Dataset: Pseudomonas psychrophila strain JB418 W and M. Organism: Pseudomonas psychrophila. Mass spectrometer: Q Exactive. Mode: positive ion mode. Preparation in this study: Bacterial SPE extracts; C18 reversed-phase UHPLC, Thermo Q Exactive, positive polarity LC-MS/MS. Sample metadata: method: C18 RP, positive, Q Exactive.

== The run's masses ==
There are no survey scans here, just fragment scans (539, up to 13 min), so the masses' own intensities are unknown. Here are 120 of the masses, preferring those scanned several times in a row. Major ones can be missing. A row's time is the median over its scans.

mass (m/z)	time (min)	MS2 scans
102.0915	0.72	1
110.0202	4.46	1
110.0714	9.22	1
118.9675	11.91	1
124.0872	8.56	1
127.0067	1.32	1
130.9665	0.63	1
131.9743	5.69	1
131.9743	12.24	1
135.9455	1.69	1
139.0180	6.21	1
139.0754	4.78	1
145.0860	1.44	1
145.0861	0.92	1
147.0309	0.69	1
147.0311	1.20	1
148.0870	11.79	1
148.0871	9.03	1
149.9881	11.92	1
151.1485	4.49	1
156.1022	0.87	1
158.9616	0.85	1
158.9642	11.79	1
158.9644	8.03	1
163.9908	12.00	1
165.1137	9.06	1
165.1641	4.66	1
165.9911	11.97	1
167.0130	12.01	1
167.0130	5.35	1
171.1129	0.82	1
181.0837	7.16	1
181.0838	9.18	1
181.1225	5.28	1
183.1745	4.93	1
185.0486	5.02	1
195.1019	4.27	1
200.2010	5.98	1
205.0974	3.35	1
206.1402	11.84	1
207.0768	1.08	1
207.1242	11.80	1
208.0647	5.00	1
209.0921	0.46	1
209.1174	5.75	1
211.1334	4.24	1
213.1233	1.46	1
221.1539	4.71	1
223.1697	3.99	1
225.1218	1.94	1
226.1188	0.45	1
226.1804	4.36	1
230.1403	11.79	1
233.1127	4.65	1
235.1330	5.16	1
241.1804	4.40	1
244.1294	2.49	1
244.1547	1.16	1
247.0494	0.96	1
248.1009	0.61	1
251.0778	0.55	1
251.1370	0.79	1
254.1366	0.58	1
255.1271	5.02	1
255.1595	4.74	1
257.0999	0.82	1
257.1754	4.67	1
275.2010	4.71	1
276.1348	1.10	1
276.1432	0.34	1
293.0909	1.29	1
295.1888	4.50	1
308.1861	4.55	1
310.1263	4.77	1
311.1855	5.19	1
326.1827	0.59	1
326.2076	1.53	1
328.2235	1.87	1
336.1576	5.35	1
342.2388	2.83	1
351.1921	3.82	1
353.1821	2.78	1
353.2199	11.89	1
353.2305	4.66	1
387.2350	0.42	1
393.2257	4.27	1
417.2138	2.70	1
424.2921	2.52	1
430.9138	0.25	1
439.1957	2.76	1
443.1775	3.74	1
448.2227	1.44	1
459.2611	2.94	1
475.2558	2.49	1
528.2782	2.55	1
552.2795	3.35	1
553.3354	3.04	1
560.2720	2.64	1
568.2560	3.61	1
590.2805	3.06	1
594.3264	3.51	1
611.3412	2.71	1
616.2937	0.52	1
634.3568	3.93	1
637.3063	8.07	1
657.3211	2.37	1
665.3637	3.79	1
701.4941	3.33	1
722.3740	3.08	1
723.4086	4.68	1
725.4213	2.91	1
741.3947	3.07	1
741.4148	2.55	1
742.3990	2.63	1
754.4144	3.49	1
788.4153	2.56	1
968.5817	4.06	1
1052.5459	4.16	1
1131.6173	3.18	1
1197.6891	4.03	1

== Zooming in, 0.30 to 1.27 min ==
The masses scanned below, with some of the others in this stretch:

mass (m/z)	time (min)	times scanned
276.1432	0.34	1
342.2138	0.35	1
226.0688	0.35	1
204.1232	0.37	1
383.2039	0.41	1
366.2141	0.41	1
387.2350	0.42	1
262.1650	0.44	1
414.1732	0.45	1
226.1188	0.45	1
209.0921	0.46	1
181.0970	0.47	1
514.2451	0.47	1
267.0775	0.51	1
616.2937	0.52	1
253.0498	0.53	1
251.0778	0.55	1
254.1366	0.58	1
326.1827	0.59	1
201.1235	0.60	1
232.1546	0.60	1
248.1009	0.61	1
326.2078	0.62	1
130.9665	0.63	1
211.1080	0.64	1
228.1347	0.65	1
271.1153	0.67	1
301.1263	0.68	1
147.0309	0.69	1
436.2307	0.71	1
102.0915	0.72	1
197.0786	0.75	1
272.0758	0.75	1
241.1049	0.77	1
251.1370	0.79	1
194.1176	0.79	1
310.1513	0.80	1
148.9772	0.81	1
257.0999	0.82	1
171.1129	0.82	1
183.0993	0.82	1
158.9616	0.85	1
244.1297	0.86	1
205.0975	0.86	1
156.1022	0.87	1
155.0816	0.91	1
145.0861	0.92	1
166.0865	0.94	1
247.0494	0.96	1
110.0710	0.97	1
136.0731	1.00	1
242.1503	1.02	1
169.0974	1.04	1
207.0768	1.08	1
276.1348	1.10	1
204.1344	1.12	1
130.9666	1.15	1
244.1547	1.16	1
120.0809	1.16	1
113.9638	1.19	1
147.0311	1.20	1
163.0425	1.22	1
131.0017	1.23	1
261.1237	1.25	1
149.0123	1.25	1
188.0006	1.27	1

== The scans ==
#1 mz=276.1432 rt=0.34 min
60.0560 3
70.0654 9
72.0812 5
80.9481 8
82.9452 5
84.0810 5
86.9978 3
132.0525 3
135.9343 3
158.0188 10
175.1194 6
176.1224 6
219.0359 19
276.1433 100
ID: The ion is C11H19N5NaO2+. Another ion of the same compound would help confirm this.

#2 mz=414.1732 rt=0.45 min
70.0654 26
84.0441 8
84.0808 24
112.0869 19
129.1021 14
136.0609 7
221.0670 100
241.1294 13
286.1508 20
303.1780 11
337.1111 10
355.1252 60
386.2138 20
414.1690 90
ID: Low-mass fragments fit 129.1021 C6H13N2O+, 112.0869 C5H10N3+, 84.0808 C5H10N+, 84.0441 C4H6NO+, 70.0654 C4H8N+. Commonly read as 84.0808 (lysine or pipecolate immonium), 70.0654 (proline immonium), though other structures fit.

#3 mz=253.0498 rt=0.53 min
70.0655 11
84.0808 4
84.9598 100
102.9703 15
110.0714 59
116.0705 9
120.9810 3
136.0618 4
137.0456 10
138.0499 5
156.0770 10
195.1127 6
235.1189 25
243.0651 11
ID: Low-mass fragments fit 137.0456 C5H5N4O+, 116.0705 C5H10NO2+, 110.0714 C5H8N3+, 70.0655 C4H8N+. Commonly read as 110.0714 (histidine immonium), though other structures fit.

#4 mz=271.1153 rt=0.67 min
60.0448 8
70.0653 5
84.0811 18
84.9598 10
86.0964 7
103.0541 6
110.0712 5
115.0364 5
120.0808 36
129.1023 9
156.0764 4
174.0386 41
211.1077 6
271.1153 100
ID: Ranked ion formulas (unconfirmed): C9H15N6O4+, score 0.40. Low-mass fragments fit 129.1023 C6H13N2O+, 120.0808 C8H10N+, 110.0712 C5H8N3+, 103.0541 C8H7+, 86.0964 C5H12N+, 84.0811 C5H10N+, 70.0653 C4H8N+, 60.0448 C2H6NO+. Commonly read as 120.0808 (phenylalanine immonium), 86.0964 (leucine or isoleucine immonium), 84.0811 (lysine or pipecolate immonium), though other structures fit.

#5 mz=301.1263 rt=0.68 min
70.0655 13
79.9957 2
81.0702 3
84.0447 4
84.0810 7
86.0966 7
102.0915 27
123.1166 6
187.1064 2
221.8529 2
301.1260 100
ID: Low-mass fragments fit 123.1166 C9H15+, 102.0915 C5H12NO+, 86.0966 C5H12N+, 84.0810 C5H10N+, 84.0447 C4H6NO+, 81.0702 C6H9+, 70.0655 C4H8N+. Commonly read as 86.0966 (leucine or isoleucine immonium), 84.0810 (lysine or pipecolate immonium), 84.0447 (glutamate or glutamine fragment), though other structures fit.

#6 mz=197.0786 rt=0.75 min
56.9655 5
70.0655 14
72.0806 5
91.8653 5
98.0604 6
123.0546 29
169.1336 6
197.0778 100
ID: Not annotated.

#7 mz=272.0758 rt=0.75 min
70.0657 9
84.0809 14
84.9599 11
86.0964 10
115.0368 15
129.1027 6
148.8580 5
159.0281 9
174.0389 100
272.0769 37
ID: Ion formula probably C10H11N5NaO3+. Confidence 0.57.
Peak assignments: m/z 272.0769 C10H11N5NaO3+ (precursor); m/z 174.0389 C5H5N5NaO+ loss of C5H6O2; m/z 159.0281 C5H4N4NaO+ loss of C5H7NO2; m/z 70.0657 C4H8N+
Possible structures for C10H11N5O3 [M+Na]+ (probability): 18% Nc1nc2c(ncn2C2C=CC(CO)O2)c(=O)[nH]1; 4% 4-oxo-N-(6-oxo-1,7-dihydropurin-2-yl)pentanamide, CC(=O)CCC(=O)Nc1nc2nc[nH]c2c(=O)[nH]1; 78% none of these

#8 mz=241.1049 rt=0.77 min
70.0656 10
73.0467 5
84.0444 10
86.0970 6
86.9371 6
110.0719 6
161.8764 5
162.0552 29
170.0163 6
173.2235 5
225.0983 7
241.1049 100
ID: Low-mass fragments fit 86.0970 C5H12N+, 84.0444 C4H6NO+, 70.0656 C4H8N+. Commonly read as 86.0970 (leucine or isoleucine immonium), 84.0444 (glutamate or glutamine fragment), 70.0656 (proline immonium), though other structures fit.

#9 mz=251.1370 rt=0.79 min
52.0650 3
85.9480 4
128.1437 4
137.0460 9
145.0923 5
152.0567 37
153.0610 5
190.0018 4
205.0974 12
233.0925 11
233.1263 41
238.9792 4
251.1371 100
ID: Neutral losses: H2O to 233.1263. Low-mass fragments fit 128.1437 C8H18N+.

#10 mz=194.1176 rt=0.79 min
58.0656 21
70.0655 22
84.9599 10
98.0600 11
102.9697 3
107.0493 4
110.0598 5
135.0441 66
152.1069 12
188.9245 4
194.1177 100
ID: [M]+ of C11H16NO2; best candidate, uncertain: (4-carboxyphenyl)methyl-trimethylazanium, C[N+](C)(C)Cc1ccc(C(=O)O)cc1. Confidence 0.53.
Peak assignments: m/z 194.1177 C11H16NO2+ (precursor); m/z 152.1069 C9H14NO+ loss of C2H2O; m/z 135.0441 C8H7O2+ loss of C3H9N; m/z 110.0598 C6H8NO+ loss of C5H8O; m/z 107.0493 C7H7O+ loss of C4H9NO; m/z 98.0600 C5H8NO+ loss of C6H8O; m/z 70.0655 C4H8N+ loss of C7H8O2; m/z 58.0656 C3H8N+ loss of C8H8O2
Possible structures for C11H16NO2 [M]+ (probability): 53% (4-carboxyphenyl)methyl-trimethylazanium, C[N+](C)(C)Cc1ccc(C(=O)O)cc1; 6% (3-carboxyphenyl)methyl-trimethylazanium, C[N+](C)(C)Cc1cccc(C(=O)O)c1; 41% none of these

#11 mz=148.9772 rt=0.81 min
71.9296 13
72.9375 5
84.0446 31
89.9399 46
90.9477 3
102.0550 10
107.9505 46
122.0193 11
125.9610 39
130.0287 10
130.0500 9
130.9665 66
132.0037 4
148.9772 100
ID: Probably not a sample metabolite as such: iron adduct ion, FeC2H7NO3+. Confidence 0.97.

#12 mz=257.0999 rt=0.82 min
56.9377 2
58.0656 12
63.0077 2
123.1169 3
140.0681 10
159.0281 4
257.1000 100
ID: Low-mass fragments fit 58.0656 C3H8N+.

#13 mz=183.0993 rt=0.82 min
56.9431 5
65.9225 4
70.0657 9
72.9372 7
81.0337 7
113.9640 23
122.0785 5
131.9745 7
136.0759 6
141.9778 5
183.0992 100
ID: Low-mass fragments fit 136.0759 C8H10NO+. Commonly read as 136.0759 (tyrosine immonium), though other structures fit.

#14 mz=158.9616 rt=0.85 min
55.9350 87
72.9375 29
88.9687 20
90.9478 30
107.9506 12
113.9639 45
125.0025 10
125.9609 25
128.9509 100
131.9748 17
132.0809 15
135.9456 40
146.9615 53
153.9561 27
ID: Reads as salt cluster ion. Confidence 0.80.

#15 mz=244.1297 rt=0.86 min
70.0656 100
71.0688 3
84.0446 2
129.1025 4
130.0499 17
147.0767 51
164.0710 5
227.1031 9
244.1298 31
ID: Likely Pro-Gln, NC(=O)CCC(NC(=O)C1CCCN1)C(=O)O or a close isomer (C10H17N3O4, [M+H]+). Confidence 0.87. Likely class: Carboxylic acids and derivatives.
Peak assignments: m/z 244.1298 C10H18N3O4+ (precursor); m/z 227.1031 C10H15N2O4+ loss of NH3; m/z 164.0710 C9H10NO2+; m/z 147.0767 C5H11N2O3+ loss of C5H7NO; m/z 130.0499 C5H8NO3+ loss of C5H10N2O; m/z 129.1025 C6H13N2O+ loss of C4H5NO3; m/z 70.0656 C4H8N+ loss of C6H10N2O4
Possible structures for C10H17N3O4 [M+H]+ (probability): 42% Pro-Gln, NC(=O)CCC(NC(=O)C1CCCN1)C(=O)O; 58% none of these

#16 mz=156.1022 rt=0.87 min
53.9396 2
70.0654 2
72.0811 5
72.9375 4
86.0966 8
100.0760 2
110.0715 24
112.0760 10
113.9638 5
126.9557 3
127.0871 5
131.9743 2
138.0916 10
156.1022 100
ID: Ion formula probably C8H14NO2+. This scan alone may not settle the call.

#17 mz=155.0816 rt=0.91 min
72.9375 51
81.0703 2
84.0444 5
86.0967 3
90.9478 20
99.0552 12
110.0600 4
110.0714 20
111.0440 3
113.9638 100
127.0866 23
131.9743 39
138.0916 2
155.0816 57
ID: The ion is C7H11N2O2+. Much of the strong signal is not assigned to this ion.

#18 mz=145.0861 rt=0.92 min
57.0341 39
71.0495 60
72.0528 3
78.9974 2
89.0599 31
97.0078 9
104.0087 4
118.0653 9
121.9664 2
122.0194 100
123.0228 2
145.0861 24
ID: The ion is C7H13O3+. Confidence 0.94.
Peak assignments: m/z 145.0861 C7H13O3+ (precursor); m/z 89.0599 C4H9O2+ loss of C3H4O; m/z 71.0495 C4H7O+ loss of C3H6O2; m/z 57.0341 C3H5O+ loss of C4H8O2
Possible structures for C7H14O4 [M+H-H2O]+ (probability): 46% 1-butyrylglycerol, CCCC(=O)OCC(O)CO; 4% 3,3-dihydroxypropyl butanoate, CCCC(=O)OCCC(O)O; 3% 2,3-dihydroxypropyl 2-methylpropanoate, CC(C)C(=O)OCC(O)CO; 47% none of these

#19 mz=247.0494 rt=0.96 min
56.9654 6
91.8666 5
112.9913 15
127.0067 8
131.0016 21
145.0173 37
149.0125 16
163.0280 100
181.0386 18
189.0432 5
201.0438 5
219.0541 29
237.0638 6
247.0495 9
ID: Reads as metal adduct ion. Confidence 0.93.

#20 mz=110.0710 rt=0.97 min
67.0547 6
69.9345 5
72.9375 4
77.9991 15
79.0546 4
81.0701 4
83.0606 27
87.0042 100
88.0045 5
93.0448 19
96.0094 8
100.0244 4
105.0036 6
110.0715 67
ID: Likely formula C5H7N3 ([M+H]+, ion C5H8N3+). Much of the strong signal is not assigned to this ion.

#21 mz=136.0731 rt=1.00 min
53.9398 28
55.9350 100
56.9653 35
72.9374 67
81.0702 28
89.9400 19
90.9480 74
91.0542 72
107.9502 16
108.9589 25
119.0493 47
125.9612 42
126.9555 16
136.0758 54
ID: Reads as inorganic or metal-containing ion. Confidence 0.80.

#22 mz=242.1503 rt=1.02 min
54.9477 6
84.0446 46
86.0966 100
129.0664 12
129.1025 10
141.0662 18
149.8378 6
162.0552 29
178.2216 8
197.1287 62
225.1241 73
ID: [M+H]+ of C11H19N3O3; a weak lead is CC(C)CC1NC(=O)C(CCC(N)=O)NC1=O or something close to it. Confidence 0.62. Likely class: Carboxylic acids and derivatives.
Peak assignments: m/z 225.1241 C11H17N2O3+ loss of NH3; m/z 197.1287 C10H17N2O2+ loss of CH3NO; m/z 141.0662 C6H9N2O2+ loss of C5H11NO; m/z 129.1025 C6H13N2O+ loss of C5H7NO2; m/z 129.0664 C5H9N2O2+ loss of C6H11NO; m/z 86.0966 C5H12N+ loss of C6H8N2O3; m/z 84.0446 C4H6NO+ loss of C7H14N2O2

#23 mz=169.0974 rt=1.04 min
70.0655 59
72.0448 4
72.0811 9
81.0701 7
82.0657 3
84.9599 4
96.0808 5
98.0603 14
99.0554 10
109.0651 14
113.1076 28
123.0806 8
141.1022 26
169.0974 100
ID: [M+H]+ of C8H12N2O2; best candidate, uncertain: Cyclo(-Ala-Pro), CC1N=C(O)C2CCCN2C1=O. Confidence 0.50. Likely class: Carboxylic acids and derivatives.
Peak assignments: m/z 169.0974 C8H13N2O2+ (precursor); m/z 141.1022 C7H13N2O+ loss of CO; m/z 113.1076 C6H13N2+ loss of C2O2; m/z 109.0651 C7H9O+ loss of CH4N2O; m/z 99.0554 C4H7N2O+ loss of C4H6O; m/z 98.0603 C5H8NO+ loss of C3H5NO; m/z 96.0808 C6H10N+ loss of C2H3NO2; m/z 82.0657 C5H8N+ loss of C3H5NO2; m/z 81.0701 C6H9+ loss of C2H4N2O2; m/z 72.0811 C4H10N+ loss of C4H3NO2; m/z 72.0448 C3H6NO+ loss of C5H7NO; m/z 70.0655 C4H8N+ loss of C4H5NO2
Possible structures for C8H12N2O2 [M+H]+ (probability): 50% Cyclo(-Ala-Pro), CC1N=C(O)C2CCCN2C1=O; 50% none of these

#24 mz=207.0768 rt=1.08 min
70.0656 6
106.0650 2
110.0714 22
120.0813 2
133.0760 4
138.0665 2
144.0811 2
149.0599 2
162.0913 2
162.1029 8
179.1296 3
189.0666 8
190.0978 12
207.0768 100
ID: Ion formula probably C10H11N2O3+. This spectrum alone may not be enough to confirm it.

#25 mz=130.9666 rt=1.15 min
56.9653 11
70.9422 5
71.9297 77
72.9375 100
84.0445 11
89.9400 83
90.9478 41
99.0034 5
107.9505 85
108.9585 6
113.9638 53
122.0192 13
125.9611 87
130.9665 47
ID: Probably not a sample metabolite as such: iron adduct ion, FeC2H5NO2+. Confidence 0.97.

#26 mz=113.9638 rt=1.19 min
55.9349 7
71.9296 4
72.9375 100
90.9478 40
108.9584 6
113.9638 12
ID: Reads as inorganic or metal-containing ion. Confidence 0.80.

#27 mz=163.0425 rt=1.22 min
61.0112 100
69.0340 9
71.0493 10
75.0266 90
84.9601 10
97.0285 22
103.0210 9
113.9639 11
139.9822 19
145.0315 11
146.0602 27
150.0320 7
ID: Ion formula probably C6H11O3S+. Confidence 0.70.
Peak assignments: m/z 145.0315 C6H9O2S+ loss of H2O; m/z 103.0210 C4H7OS+ loss of C2H4O2; m/z 97.0285 C5H5O2+; m/z 75.0266 C3H7S+ loss of C3H4O3; m/z 71.0493 C4H7O+ loss of C2H4O2S; m/z 69.0340 C4H5O+ loss of C2H6O2S; m/z 61.0112 C2H5S+ loss of C4H6O3

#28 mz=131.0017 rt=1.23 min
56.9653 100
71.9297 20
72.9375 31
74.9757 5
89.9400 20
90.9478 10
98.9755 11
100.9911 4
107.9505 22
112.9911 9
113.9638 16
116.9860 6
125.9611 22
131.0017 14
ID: Reads as inorganic or metal-containing ion. Confidence 0.80.

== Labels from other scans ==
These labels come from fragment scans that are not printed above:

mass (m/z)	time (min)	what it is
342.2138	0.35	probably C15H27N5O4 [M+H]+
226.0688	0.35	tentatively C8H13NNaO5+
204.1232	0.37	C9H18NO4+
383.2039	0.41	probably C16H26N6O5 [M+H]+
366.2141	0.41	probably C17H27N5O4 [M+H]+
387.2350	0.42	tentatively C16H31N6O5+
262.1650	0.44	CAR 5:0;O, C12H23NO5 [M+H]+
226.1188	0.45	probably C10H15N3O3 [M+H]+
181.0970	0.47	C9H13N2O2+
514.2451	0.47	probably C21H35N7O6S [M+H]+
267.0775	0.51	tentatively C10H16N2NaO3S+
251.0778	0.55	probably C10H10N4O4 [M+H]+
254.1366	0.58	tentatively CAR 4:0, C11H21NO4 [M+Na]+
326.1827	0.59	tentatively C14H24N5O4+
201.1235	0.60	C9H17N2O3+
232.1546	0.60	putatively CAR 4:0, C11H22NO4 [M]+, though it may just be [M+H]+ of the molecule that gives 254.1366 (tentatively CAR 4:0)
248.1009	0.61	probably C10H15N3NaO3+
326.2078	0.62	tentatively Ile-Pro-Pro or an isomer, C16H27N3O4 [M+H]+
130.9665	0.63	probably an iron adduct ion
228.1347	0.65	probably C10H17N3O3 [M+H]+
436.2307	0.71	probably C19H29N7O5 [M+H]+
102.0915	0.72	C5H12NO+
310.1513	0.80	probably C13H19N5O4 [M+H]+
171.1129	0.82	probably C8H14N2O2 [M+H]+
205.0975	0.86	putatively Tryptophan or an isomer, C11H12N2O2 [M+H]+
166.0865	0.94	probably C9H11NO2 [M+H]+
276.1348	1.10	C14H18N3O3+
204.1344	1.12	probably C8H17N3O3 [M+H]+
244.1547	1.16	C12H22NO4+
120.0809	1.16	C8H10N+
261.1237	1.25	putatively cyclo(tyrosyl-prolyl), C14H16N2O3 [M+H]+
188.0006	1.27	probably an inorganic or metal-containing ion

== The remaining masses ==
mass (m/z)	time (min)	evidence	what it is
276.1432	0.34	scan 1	probably C11H19N5NaO2+
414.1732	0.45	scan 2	unlabelled
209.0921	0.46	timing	probably [M+H-NH3]+ of the molecule that gives 226.1188 (C10H15N3O3)
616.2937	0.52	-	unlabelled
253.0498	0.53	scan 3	unlabelled
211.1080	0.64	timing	probably [M+H-NH3]+ of the molecule that gives 228.1347 (C10H17N3O3)
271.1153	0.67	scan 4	unlabelled
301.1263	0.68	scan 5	unlabelled
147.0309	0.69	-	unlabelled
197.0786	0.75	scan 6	unlabelled
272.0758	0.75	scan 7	tentatively C10H11N5NaO3+
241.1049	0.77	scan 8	unlabelled
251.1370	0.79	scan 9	unlabelled
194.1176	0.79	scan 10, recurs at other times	tentatively (4-carboxyphenyl)methyl-trimethylazanium, C11H16NO2 [M]+, usually a lab contaminant (perhaps background, or a peak's tail)
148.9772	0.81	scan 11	probably an iron adduct ion
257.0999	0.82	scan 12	unlabelled
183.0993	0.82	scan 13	unlabelled
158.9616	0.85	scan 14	probably a salt cluster ion
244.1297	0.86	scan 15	likely Pro-Gln or an isomer, C10H17N3O4 [M+H]+
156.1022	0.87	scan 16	tentatively C8H14NO2+
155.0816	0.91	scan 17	probably C7H11N2O2+ (the spectrum may be mixed)
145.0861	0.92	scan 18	C7H13O3+
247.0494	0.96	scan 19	probably a metal adduct ion
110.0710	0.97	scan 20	probably C5H7N3 [M+H]+ (the spectrum may be mixed)
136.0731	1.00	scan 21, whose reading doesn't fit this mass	unlabelled
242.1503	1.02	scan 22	tentatively CC(C)CC1NC(=O)C(CCC(N)=O)NC1=O or an isomer, C11H19N3O3 [M+H]+
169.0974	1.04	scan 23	tentatively Cyclo(-Ala-Pro), C8H12N2O2 [M+H]+
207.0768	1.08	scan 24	tentatively C10H11N2O3+
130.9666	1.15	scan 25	probably an iron adduct ion
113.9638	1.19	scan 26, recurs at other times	probably an inorganic or metal-containing ion (perhaps background, or a peak's tail)
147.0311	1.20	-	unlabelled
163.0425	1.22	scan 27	tentatively C6H11O3S+
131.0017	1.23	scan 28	probably an inorganic or metal-containing ion
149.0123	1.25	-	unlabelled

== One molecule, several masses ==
- At 0.45 min, 2 masses probably come from one molecule, C10H15N3O3: 226.1188 [M+H]+ and 209.0921 [M+H-NH3]+.
- At 0.65 min, 2 masses probably come from one molecule, C10H17N3O3: 228.1347 [M+H]+ and 211.1080 [M+H-NH3]+.